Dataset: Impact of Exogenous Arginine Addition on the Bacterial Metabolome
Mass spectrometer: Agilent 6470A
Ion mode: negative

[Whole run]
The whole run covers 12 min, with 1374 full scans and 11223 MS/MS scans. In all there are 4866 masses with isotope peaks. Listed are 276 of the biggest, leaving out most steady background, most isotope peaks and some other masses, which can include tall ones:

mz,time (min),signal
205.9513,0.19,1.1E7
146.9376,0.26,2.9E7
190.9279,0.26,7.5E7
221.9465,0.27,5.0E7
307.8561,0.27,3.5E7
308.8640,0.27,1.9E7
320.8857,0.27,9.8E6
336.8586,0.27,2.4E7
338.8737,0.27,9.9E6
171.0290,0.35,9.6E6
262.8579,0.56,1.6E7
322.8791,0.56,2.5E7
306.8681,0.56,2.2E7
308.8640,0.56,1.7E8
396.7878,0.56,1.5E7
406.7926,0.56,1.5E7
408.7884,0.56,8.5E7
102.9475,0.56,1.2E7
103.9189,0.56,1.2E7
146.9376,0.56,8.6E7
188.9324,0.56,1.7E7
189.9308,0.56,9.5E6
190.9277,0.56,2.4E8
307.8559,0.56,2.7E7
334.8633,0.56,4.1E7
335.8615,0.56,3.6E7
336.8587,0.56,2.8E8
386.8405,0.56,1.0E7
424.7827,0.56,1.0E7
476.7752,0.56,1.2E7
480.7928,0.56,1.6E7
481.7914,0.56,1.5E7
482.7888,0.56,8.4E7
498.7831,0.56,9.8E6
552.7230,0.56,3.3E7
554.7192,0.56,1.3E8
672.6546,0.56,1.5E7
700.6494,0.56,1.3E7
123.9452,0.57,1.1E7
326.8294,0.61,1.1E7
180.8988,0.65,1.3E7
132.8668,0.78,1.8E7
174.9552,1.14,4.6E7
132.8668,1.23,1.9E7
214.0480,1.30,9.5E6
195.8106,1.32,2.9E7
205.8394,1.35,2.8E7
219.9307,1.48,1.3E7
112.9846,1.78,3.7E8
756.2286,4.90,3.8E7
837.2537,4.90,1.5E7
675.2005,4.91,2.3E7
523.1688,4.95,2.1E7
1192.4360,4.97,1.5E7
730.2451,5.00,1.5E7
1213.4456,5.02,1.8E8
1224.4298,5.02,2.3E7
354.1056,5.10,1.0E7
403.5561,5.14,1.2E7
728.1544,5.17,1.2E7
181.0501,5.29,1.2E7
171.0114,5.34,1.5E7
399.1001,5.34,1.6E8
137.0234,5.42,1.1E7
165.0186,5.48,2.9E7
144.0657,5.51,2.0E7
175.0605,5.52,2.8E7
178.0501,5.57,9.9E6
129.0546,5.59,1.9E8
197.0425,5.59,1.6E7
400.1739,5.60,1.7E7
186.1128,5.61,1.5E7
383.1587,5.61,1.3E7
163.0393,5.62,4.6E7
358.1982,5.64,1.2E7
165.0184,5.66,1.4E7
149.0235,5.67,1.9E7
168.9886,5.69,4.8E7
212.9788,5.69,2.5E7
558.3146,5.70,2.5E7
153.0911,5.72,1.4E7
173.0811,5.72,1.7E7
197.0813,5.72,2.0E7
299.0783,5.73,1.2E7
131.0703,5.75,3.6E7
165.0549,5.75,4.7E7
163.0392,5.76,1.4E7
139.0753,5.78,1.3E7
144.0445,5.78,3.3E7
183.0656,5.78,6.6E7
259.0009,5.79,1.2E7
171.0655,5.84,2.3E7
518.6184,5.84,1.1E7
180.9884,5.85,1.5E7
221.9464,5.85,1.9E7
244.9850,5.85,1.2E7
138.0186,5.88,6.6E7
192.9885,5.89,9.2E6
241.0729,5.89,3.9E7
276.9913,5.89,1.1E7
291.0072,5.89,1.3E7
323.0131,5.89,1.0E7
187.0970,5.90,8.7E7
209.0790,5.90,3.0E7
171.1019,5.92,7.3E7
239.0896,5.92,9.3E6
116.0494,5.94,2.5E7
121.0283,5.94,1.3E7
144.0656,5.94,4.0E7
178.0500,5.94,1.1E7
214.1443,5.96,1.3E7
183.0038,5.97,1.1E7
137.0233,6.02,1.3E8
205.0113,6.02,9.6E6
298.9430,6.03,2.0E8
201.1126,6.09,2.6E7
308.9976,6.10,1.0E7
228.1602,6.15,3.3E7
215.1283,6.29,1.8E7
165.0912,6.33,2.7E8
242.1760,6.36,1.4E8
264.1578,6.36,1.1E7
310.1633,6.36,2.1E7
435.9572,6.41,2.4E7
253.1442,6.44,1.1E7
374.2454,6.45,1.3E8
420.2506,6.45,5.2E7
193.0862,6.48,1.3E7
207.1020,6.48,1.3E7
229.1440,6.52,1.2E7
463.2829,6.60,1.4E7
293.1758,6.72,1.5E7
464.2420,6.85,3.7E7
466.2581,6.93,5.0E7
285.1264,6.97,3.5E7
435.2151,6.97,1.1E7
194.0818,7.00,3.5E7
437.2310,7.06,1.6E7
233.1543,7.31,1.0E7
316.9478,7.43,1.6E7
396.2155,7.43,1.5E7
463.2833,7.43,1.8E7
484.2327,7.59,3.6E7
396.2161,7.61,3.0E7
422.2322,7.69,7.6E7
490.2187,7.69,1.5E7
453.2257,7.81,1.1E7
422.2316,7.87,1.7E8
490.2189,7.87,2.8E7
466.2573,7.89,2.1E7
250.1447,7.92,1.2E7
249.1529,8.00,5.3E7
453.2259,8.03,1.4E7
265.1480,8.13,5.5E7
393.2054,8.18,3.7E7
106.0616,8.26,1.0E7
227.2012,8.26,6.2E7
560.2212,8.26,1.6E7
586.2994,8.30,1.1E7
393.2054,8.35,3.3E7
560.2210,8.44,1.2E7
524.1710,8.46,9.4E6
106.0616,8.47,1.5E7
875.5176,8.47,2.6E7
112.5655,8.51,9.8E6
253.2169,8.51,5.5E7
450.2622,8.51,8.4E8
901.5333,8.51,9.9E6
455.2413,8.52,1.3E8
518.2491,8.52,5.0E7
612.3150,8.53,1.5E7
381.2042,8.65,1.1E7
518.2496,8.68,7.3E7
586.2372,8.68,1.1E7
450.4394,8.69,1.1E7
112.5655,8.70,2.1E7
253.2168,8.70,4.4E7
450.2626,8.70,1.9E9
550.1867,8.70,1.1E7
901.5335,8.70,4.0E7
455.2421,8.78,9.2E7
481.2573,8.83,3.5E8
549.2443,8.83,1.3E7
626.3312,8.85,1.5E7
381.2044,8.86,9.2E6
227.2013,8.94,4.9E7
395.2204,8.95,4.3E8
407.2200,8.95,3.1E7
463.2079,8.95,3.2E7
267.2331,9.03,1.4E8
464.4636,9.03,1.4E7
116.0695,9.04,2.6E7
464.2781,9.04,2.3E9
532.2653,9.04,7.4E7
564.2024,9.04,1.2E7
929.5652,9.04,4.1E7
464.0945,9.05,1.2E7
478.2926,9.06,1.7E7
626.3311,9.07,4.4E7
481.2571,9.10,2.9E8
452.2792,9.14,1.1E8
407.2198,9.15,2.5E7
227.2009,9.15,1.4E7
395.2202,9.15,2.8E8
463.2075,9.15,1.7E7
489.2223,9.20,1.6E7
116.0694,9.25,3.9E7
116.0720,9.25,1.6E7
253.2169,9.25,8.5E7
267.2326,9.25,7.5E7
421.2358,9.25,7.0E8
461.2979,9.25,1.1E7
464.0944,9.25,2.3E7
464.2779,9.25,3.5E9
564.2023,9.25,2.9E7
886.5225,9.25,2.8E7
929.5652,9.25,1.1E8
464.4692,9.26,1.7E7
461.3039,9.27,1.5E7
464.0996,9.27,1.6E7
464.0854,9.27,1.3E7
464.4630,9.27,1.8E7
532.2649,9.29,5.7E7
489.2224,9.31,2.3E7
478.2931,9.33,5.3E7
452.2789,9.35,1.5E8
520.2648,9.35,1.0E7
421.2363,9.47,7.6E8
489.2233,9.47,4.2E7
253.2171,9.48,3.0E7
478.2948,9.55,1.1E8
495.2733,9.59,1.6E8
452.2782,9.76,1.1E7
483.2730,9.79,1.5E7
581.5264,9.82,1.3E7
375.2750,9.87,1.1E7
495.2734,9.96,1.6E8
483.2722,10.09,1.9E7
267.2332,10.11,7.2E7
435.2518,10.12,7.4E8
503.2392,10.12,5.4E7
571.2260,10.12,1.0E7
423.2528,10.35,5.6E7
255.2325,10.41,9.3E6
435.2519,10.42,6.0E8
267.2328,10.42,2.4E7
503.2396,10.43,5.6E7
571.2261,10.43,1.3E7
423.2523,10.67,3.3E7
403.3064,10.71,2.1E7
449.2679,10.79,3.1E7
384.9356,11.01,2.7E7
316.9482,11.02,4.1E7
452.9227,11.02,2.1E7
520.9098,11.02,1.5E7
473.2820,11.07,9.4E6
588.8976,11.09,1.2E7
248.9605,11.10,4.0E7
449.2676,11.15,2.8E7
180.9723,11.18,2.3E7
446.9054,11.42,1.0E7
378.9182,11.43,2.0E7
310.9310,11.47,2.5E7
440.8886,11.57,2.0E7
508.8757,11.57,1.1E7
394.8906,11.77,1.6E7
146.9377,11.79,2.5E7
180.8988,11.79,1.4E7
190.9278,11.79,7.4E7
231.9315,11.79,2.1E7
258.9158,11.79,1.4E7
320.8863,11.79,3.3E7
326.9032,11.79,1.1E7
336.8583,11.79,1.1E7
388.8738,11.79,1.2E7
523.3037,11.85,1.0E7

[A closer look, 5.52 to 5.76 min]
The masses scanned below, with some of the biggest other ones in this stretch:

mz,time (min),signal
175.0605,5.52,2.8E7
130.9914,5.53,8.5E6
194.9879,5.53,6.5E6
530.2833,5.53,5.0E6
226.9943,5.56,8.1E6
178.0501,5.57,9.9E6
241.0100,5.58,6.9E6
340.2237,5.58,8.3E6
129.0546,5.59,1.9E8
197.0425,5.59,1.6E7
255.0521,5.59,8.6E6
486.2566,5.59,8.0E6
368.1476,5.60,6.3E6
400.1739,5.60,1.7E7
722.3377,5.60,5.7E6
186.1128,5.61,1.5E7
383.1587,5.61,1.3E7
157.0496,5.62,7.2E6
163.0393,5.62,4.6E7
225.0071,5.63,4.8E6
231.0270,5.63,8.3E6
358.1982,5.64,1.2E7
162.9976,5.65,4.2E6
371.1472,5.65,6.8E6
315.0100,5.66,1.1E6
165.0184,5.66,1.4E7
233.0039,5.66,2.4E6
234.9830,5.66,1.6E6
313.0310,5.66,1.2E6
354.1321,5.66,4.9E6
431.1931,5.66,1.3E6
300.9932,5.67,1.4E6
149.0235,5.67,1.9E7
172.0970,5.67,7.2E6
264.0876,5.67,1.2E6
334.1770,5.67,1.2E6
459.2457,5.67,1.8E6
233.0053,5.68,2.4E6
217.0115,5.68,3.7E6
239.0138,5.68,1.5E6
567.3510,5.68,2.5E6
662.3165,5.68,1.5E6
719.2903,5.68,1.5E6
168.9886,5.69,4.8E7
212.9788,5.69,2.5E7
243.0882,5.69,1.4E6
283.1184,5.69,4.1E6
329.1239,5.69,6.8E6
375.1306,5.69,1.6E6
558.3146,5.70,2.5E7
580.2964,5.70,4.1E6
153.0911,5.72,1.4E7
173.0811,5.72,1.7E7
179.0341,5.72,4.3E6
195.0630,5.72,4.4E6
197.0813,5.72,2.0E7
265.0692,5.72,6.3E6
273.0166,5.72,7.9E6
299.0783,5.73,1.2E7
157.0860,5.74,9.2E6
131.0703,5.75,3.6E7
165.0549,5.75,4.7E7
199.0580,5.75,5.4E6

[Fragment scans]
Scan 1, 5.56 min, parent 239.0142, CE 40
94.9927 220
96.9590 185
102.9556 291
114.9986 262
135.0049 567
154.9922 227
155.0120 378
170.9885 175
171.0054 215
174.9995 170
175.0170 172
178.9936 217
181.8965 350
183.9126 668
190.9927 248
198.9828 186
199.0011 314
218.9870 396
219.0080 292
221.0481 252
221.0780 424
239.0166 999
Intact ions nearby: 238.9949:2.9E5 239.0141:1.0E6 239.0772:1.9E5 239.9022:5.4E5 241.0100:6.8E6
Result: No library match. Formula: undetermined. Precursor loses HF to 219.0080, C2H4O2 to 178.9936. The spectrum may be mixed.

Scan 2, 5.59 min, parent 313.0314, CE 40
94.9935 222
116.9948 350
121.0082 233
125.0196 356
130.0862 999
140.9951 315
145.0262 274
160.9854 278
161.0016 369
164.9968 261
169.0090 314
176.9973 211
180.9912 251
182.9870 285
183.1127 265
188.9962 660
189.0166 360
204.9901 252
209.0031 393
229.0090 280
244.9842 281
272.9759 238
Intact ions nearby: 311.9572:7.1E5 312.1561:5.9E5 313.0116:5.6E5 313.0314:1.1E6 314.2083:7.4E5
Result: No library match. Candidate ion formulas, none certain: C12H13N2O4S2- 0.26. The spectrum may be mixed.

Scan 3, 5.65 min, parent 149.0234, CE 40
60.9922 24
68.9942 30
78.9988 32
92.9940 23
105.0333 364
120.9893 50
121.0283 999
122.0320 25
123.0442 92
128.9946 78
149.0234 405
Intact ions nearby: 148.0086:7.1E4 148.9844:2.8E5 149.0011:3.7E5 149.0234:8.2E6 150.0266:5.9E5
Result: Ion formula C8H5O3-; adduct and structure open. Estimated probability 0.92.
Assigned peaks: 105.0333 = C7H5O- (loss of CO2); 121.0283 = C7H5O2- (loss of CO); 149.0234 = C8H5O3- precursor

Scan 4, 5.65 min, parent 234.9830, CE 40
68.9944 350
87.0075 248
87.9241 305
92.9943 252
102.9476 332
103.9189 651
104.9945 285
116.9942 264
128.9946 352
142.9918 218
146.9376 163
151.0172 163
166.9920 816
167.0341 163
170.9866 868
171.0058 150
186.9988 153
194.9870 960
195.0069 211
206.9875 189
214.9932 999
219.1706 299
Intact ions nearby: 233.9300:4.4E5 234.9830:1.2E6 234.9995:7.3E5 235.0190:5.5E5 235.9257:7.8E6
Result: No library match. Formula: undetermined. The spectrum may be mixed.

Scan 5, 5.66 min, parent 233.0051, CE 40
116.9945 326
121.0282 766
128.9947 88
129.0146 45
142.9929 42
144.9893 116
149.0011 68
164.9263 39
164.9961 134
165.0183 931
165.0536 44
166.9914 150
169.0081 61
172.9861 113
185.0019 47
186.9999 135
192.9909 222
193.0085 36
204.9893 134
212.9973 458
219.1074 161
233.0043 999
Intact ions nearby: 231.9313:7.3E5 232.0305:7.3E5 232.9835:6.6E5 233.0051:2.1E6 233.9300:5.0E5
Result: Tentative composition C9H6NaO6-. Another ion of the same compound would help confirm this. Estimated probability 0.53.
Assigned peaks: 121.0282 = C7H5O2-; 165.0183 = C8H5O4- (loss of CHNaO2); 233.0043 = C9H6NaO6- precursor

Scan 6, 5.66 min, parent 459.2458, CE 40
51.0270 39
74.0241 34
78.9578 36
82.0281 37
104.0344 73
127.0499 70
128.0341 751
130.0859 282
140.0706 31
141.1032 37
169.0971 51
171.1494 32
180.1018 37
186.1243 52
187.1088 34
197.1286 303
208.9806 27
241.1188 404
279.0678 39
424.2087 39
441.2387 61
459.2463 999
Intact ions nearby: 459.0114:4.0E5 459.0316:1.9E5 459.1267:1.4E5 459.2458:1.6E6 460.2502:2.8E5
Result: C20H35N4O8-; most likely C20H36N4O8 as [M-H]-. No structure assigned. Estimated probability 0.87.
Assigned peaks: 74.0241 = C2H4NO2-; 82.0281 = C4H4NO-; 104.0344 = C3H6NO3-; 127.0499 = C5H7N2O2-; 128.0341 = C5H6NO3-; 130.0859 = C6H12NO2-; 140.0706 = C7H10NO2-; 141.1032 = C7H13N2O-; 169.0971 = C8H13N2O2-; 171.1494 = C9H19N2O-; 180.1018 = C10H14NO2-; 186.1243 = C8H16N3O2-; 187.1088 = C8H15N2O3-; 197.1286 = C10H17N2O2-; 424.2087 = C20H30N3O7- (loss of H2O + NH3); 459.2463 = C20H35N4O8- precursor

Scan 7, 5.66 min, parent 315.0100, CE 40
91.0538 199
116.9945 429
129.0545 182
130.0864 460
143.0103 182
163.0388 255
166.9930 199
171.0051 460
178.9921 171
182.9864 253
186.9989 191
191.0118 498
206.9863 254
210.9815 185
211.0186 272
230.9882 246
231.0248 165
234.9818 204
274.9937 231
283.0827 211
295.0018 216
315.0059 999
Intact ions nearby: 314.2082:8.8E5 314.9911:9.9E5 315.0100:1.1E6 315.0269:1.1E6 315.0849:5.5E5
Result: Tentative composition C8H6F7O5-. Another ion of the same compound would help confirm this. Estimated probability 0.56. The spectrum may be mixed.
Assigned peaks: 116.9945 = C5F3-; 143.0103 = C7H2F3-; 171.0051 = C8H2F3O-; 191.0118 = C5H4F5O2-; 206.9863 = C5HF6O2-; 211.0186 = C5H5F6O2-; 295.0018 = C8H5F6O5- (loss of HF); 315.0059 = C8H6F7O5- precursor

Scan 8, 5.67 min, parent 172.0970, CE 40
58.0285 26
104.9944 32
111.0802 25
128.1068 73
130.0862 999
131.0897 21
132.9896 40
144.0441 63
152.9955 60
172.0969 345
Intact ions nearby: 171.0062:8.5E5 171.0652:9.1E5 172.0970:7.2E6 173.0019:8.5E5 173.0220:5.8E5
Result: [M-H]- of C8H15NO3; a weak lead is N-acetyl-l-leucine, CC(=O)NC(CC(C)C)C(=O)O or something close to it. Estimated probability 0.51. Likely class: Carboxylic acids and derivatives.
Assigned peaks: 128.1068 = C7H14NO- (loss of CO2); 130.0862 = C6H12NO2- (loss of C2H2O); 172.0969 = C8H14NO3- precursor

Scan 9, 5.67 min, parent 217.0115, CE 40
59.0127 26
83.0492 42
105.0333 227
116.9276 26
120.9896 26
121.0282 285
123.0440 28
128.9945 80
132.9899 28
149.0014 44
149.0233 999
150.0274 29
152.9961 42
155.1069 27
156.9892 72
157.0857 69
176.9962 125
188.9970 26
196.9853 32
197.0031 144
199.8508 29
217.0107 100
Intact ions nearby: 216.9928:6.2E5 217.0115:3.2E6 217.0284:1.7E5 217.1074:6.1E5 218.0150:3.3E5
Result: Ion formula C9H6NaO5-; adduct and structure open. Another ion of the same compound would help confirm this. Estimated probability 0.90.
Assigned peaks: 121.0282 = C7H5O2- (loss of C2HNaO3); 149.0233 = C8H5O3- (loss of CHNaO2); 217.0107 = C9H6NaO5- precursor

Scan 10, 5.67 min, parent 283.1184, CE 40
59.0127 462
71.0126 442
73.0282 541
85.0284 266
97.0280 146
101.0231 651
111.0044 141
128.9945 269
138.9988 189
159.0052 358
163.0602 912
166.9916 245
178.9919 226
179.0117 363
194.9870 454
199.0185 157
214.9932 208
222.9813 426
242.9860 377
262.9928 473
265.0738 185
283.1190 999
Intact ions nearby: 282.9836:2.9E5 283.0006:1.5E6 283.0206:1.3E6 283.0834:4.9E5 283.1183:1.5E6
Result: Tentative composition C14H19O6-. The spectrum may be mixed.

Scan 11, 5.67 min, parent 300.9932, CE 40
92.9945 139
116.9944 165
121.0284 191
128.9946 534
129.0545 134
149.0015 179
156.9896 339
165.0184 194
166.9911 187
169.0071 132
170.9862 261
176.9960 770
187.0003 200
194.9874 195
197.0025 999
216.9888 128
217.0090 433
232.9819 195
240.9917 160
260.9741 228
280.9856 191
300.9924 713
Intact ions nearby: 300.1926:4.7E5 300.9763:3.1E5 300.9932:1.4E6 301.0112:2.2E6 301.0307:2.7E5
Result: Likely metal adduct ion. Estimated probability 0.53. The spectrum may be mixed.

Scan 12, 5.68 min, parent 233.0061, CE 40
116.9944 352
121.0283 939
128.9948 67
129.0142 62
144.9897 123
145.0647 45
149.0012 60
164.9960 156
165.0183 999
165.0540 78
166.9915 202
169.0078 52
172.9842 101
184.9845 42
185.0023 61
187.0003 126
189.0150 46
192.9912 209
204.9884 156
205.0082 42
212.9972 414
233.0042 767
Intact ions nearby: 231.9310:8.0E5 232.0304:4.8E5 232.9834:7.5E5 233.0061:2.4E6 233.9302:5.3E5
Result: Tentative composition C9H6NaO6-. Another ion of the same compound would help confirm this. Estimated probability 0.84.
Assigned peaks: 121.0283 = C7H5O2-; 165.0183 = C8H5O4- (loss of CHNaO2); 189.0150 = C8H6NaO4- (loss of CO2); 205.0082 = C8H6NaO5- (loss of CO); 233.0042 = C9H6NaO6- precursor

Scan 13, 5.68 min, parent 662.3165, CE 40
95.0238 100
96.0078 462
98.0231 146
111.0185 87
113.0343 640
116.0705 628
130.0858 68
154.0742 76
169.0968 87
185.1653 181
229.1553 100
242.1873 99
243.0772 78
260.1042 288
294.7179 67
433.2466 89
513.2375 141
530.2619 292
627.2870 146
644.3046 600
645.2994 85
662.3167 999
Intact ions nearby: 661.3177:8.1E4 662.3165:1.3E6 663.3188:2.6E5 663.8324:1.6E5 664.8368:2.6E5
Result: C37H45FN3O7- fits the precursor's mass; [M-H]- of C37H46FN3O7. Structure not assigned.
Assigned peaks: 98.0231 = C4H4NO2-; 116.0705 = C5H10NO2-; 130.0858 = C6H12NO2-; 185.1653 = C10H21N2O-; 229.1553 = C11H21N2O3-; 627.2870 = C37H40FN2O6- (loss of H2O + NH3); 644.3046 = C37H43FN3O6- (loss of H2O); 645.2994 = C37H42FN2O7- (loss of NH3); 662.3167 = C37H45FN3O7- precursor

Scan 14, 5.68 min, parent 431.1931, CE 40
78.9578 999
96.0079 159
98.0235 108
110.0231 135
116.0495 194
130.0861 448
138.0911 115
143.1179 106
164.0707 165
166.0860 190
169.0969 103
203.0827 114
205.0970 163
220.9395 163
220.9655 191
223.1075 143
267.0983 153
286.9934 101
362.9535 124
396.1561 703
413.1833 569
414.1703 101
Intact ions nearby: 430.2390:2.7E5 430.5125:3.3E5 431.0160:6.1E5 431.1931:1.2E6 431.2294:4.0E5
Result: C21H27N4O6-; most likely C21H28N4O6 as [M-H]-. No structure assigned. Estimated probability 0.83. The spectrum may be mixed.
Assigned peaks: 96.0079 = C4H2NO2-; 98.0235 = C4H4NO2-; 110.0231 = C5H4NO2-; 116.0495 = C8H6N-; 130.0861 = C6H12NO2-; 138.0911 = C8H12NO-; 143.1179 = C7H15N2O-; 164.0707 = C9H10NO2-; 166.0860 = C9H12NO2-; 169.0969 = C8H13N2O2-; 205.0970 = C11H13N2O2-; 223.1075 = C11H15N2O3-; 396.1561 = C21H22N3O5- (loss of H2O + NH3); 413.1833 = C21H25N4O5- (loss of H2O)

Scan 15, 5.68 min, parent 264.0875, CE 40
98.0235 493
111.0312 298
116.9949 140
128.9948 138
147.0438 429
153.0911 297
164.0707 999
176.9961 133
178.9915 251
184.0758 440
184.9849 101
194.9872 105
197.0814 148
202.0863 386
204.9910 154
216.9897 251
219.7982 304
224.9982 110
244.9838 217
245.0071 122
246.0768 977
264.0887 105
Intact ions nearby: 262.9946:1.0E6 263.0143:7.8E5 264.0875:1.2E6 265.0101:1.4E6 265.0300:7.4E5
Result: [M-H]- of C13H15NO5; a weak lead is N-succinyl-phenylalanine, O=C(O)CCC(=O)NC(Cc1ccccc1)C(=O)O or something close to it. Estimated probability 0.52. Likely class: Carboxylic acids and derivatives.
Ranked candidates for C13H15NO5 [M-H]-: N-succinyl-phenylalanine, O=C(O)CCC(=O)NC(Cc1ccccc1)C(=O)O 29%; other 71%
Assigned peaks: 98.0235 = C4H4NO2-; 147.0438 = C9H7O2-; 164.0707 = C9H10NO2-; 184.0758 = C12H10NO- (loss of CH4O4); 197.0814 = C10H13O4- (loss of C3HNO); 202.0863 = C12H12NO2- (loss of CH2O3); 246.0768 = C13H12NO4- (loss of H2O); 264.0887 = C13H14NO5- precursor

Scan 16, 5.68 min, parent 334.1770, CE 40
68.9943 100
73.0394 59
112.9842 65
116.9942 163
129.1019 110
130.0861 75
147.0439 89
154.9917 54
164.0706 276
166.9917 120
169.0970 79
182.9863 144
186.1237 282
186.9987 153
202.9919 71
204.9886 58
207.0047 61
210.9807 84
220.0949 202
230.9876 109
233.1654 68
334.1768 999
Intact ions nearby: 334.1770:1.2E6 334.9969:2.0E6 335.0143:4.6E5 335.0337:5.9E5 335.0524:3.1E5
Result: C17H24N3O4-; most likely C17H25N3O4 as [M-H]-. No structure assigned. Estimated probability 0.97.
Assigned peaks: 73.0394 = C2H5N2O-; 116.9942 = C2HN2O4-; 129.1019 = C6H13N2O-; 130.0861 = C6H12NO2-; 147.0439 = C9H7O2-; 164.0706 = C9H10NO2-; 169.0970 = C8H13N2O2-; 186.1237 = C8H16N3O2-; 220.0949 = C12H14NO3-; 233.1654 = C14H21N2O-; 334.1768 = C17H24N3O4- precursor

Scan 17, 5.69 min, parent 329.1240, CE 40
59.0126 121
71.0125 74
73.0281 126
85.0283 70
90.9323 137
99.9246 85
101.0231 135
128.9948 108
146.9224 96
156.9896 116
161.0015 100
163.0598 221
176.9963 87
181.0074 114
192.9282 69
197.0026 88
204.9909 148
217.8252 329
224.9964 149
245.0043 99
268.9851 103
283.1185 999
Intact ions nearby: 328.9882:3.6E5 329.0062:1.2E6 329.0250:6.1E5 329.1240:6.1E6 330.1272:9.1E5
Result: Ion formula C15H21O8-; adduct and structure open. Estimated probability 0.99.
Assigned peaks: 59.0126 = C2H3O2-; 71.0125 = C3H3O2-; 73.0281 = C3H5O2-; 85.0283 = C4H5O2-; 101.0231 = C4H5O3-; 163.0598 = C6H11O5-; 283.1185 = C14H19O6- (loss of CH2O2)

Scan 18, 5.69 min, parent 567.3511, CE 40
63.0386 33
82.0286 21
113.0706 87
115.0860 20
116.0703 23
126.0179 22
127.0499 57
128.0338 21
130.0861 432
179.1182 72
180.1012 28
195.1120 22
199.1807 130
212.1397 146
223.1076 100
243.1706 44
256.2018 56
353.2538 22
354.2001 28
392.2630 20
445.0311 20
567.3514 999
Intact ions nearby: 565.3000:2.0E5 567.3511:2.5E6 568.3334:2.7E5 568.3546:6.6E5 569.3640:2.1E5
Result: Tentative composition C27H47N6O7-. Estimated probability 0.56.
Assigned peaks: 82.0286 = C4H4NO-; 113.0706 = C5H9N2O-; 115.0860 = C5H11N2O-; 116.0703 = C5H10NO2-; 126.0179 = C5H4NO3-; 127.0499 = C5H7N2O2-; 128.0338 = C5H6NO3-; 130.0861 = C6H12NO2-; 179.1182 = C10H15N2O-; 180.1012 = C10H14NO2-; 195.1120 = C10H15N2O2-; 199.1807 = C11H23N2O-; 212.1397 = C10H18N3O2-; 223.1076 = C11H15N2O3-; 243.1706 = C12H23N2O3-; 256.2018 = C13H26N3O2-; 567.3514 = C27H47N6O7- precursor

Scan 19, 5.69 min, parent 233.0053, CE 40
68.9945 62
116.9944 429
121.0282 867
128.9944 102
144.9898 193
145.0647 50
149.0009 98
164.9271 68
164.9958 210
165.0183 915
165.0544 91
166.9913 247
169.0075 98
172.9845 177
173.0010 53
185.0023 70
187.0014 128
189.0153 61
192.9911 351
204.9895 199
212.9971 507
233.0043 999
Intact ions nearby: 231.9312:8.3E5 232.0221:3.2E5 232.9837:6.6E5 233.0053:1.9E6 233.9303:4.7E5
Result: Tentative composition C9H6NaO6-. Another ion of the same compound would help confirm this. Estimated probability 0.74.
Assigned peaks: 68.9945 = CH2NaO2-; 121.0282 = C7H5O2-; 165.0183 = C8H5O4- (loss of CHNaO2); 189.0153 = C8H6NaO4- (loss of CO2); 233.0043 = C9H6NaO6- precursor

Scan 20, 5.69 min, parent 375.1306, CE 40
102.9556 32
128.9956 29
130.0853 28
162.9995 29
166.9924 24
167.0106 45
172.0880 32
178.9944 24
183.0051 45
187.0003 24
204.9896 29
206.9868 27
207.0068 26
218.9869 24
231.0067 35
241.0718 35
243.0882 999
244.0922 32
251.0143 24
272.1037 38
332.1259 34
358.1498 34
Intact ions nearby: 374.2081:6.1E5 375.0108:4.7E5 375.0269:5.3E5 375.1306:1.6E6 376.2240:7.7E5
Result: Ion formula C17H19N4O6-; adduct and structure open. Estimated probability 0.94.
Assigned peaks: 243.0882 = C12H11N4O2-

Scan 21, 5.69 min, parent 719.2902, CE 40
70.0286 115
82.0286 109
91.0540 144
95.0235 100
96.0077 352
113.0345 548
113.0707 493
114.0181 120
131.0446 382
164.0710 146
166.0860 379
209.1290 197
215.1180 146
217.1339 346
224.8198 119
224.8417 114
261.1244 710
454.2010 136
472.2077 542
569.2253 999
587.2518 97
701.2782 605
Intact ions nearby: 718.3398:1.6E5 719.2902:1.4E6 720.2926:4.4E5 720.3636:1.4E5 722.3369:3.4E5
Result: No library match. Candidate ion formulas, none certain: C37H43N4O11- 0.17. Precursor loses H2O to 701.2782.

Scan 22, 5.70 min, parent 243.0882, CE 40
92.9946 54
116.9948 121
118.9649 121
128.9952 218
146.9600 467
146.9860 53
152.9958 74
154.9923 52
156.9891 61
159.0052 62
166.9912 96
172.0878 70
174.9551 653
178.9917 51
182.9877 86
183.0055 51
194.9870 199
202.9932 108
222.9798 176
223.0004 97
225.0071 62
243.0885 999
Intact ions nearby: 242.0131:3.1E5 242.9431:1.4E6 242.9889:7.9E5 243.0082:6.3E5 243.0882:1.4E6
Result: Tentative composition C12H11N4O2-. Much of the strong signal is not assigned to this ion. The spectrum may be mixed.

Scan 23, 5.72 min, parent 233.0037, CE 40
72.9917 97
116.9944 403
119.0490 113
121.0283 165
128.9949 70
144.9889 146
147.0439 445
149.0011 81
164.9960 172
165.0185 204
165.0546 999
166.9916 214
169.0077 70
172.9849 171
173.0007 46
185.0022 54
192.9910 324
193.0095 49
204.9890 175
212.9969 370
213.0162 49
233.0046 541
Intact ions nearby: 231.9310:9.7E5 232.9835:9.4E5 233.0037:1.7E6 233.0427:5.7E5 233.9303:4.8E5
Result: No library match. Formula: undetermined. Precursor loses HF to 212.9969. The spectrum may be mixed.

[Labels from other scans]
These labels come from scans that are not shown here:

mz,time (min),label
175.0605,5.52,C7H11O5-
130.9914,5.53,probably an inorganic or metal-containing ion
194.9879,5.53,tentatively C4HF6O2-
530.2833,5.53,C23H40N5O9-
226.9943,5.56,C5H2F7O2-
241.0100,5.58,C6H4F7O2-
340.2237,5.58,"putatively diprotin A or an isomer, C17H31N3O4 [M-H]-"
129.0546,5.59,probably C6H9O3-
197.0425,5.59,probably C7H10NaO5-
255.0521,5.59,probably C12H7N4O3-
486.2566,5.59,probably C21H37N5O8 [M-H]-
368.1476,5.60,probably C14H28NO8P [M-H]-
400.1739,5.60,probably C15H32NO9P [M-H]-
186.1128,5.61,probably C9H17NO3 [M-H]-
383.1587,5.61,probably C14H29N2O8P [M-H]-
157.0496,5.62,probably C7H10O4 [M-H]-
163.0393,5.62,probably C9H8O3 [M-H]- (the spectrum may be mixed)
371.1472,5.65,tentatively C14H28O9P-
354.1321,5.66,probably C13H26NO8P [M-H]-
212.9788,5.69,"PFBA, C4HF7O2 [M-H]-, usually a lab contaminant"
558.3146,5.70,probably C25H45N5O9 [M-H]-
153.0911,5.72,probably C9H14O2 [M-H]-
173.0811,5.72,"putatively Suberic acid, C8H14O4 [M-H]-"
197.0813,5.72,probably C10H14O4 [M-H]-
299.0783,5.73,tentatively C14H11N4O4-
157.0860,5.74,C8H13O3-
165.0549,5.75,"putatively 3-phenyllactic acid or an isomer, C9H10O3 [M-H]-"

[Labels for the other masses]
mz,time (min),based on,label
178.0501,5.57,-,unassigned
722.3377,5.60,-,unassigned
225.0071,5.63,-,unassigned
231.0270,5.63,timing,probably [M-H+HCOONa]- of the molecule that gives 163.0393 (C9H8O3)
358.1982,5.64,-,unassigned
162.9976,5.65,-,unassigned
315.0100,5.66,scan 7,tentatively C8H6F7O5- (the spectrum may be mixed)
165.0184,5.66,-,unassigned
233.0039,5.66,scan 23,unassigned
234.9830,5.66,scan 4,unassigned
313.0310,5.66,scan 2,unassigned
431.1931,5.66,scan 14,probably C21H28N4O6 [M-H]- (the spectrum may be mixed)
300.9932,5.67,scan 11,probably a metal adduct ion
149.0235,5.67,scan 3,C8H5O3-
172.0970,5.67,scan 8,"tentatively N-acetyl-l-leucine or an isomer, C8H15NO3 [M-H]-"
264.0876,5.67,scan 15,"tentatively N-succinyl-phenylalanine or an isomer, C13H15NO5 [M-H]-"
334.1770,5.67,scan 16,probably C17H25N3O4 [M-H]-
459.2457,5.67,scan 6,probably C20H36N4O8 [M-H]-
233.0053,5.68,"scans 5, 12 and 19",tentatively C9H6NaO6-
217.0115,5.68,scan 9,probably C9H6NaO5-
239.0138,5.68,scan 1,unassigned
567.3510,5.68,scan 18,tentatively C27H47N6O7-
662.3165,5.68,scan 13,probably C37H46FN3O7 [M-H]-
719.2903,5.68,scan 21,unassigned
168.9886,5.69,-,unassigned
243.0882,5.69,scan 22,tentatively C12H11N4O2- (the spectrum may be mixed)
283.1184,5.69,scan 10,tentatively C14H19O6- (the spectrum may be mixed)
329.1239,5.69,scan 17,C15H21O8-
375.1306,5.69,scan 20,C17H19N4O6-
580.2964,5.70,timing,probably [M+Na-2H]- of the molecule that gives 558.3146 (C25H45N5O9)
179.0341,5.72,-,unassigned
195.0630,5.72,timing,probably [M+Na-2H]- of the molecule that gives 173.0811 (putatively Suberic acid)
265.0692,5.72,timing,probably [M-H+HCOONa]- of the molecule that gives 197.0813 (C10H14O4)
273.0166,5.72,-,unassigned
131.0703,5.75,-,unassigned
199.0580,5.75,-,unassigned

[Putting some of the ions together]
- At 5.62 min, 2 masses probably come from one molecule, C9H8O3: 163.0393 [M-H]- and 231.0270 [M-H+HCOONa]-.
- At 5.70 min, 2 masses probably come from one molecule, C25H45N5O9: 558.3146 [M-H]- and 580.2964 [M+Na-2H]-.
- At 5.72 min, 2 masses probably come from one molecule, putatively Suberic acid (C8H14O4): 173.0811 [M-H]- and 195.0630 [M+Na-2H]-.
- At 5.72 min, 2 masses probably come from one molecule, C10H14O4: 197.0813 [M-H]- and 265.0692 [M-H+HCOONa]-.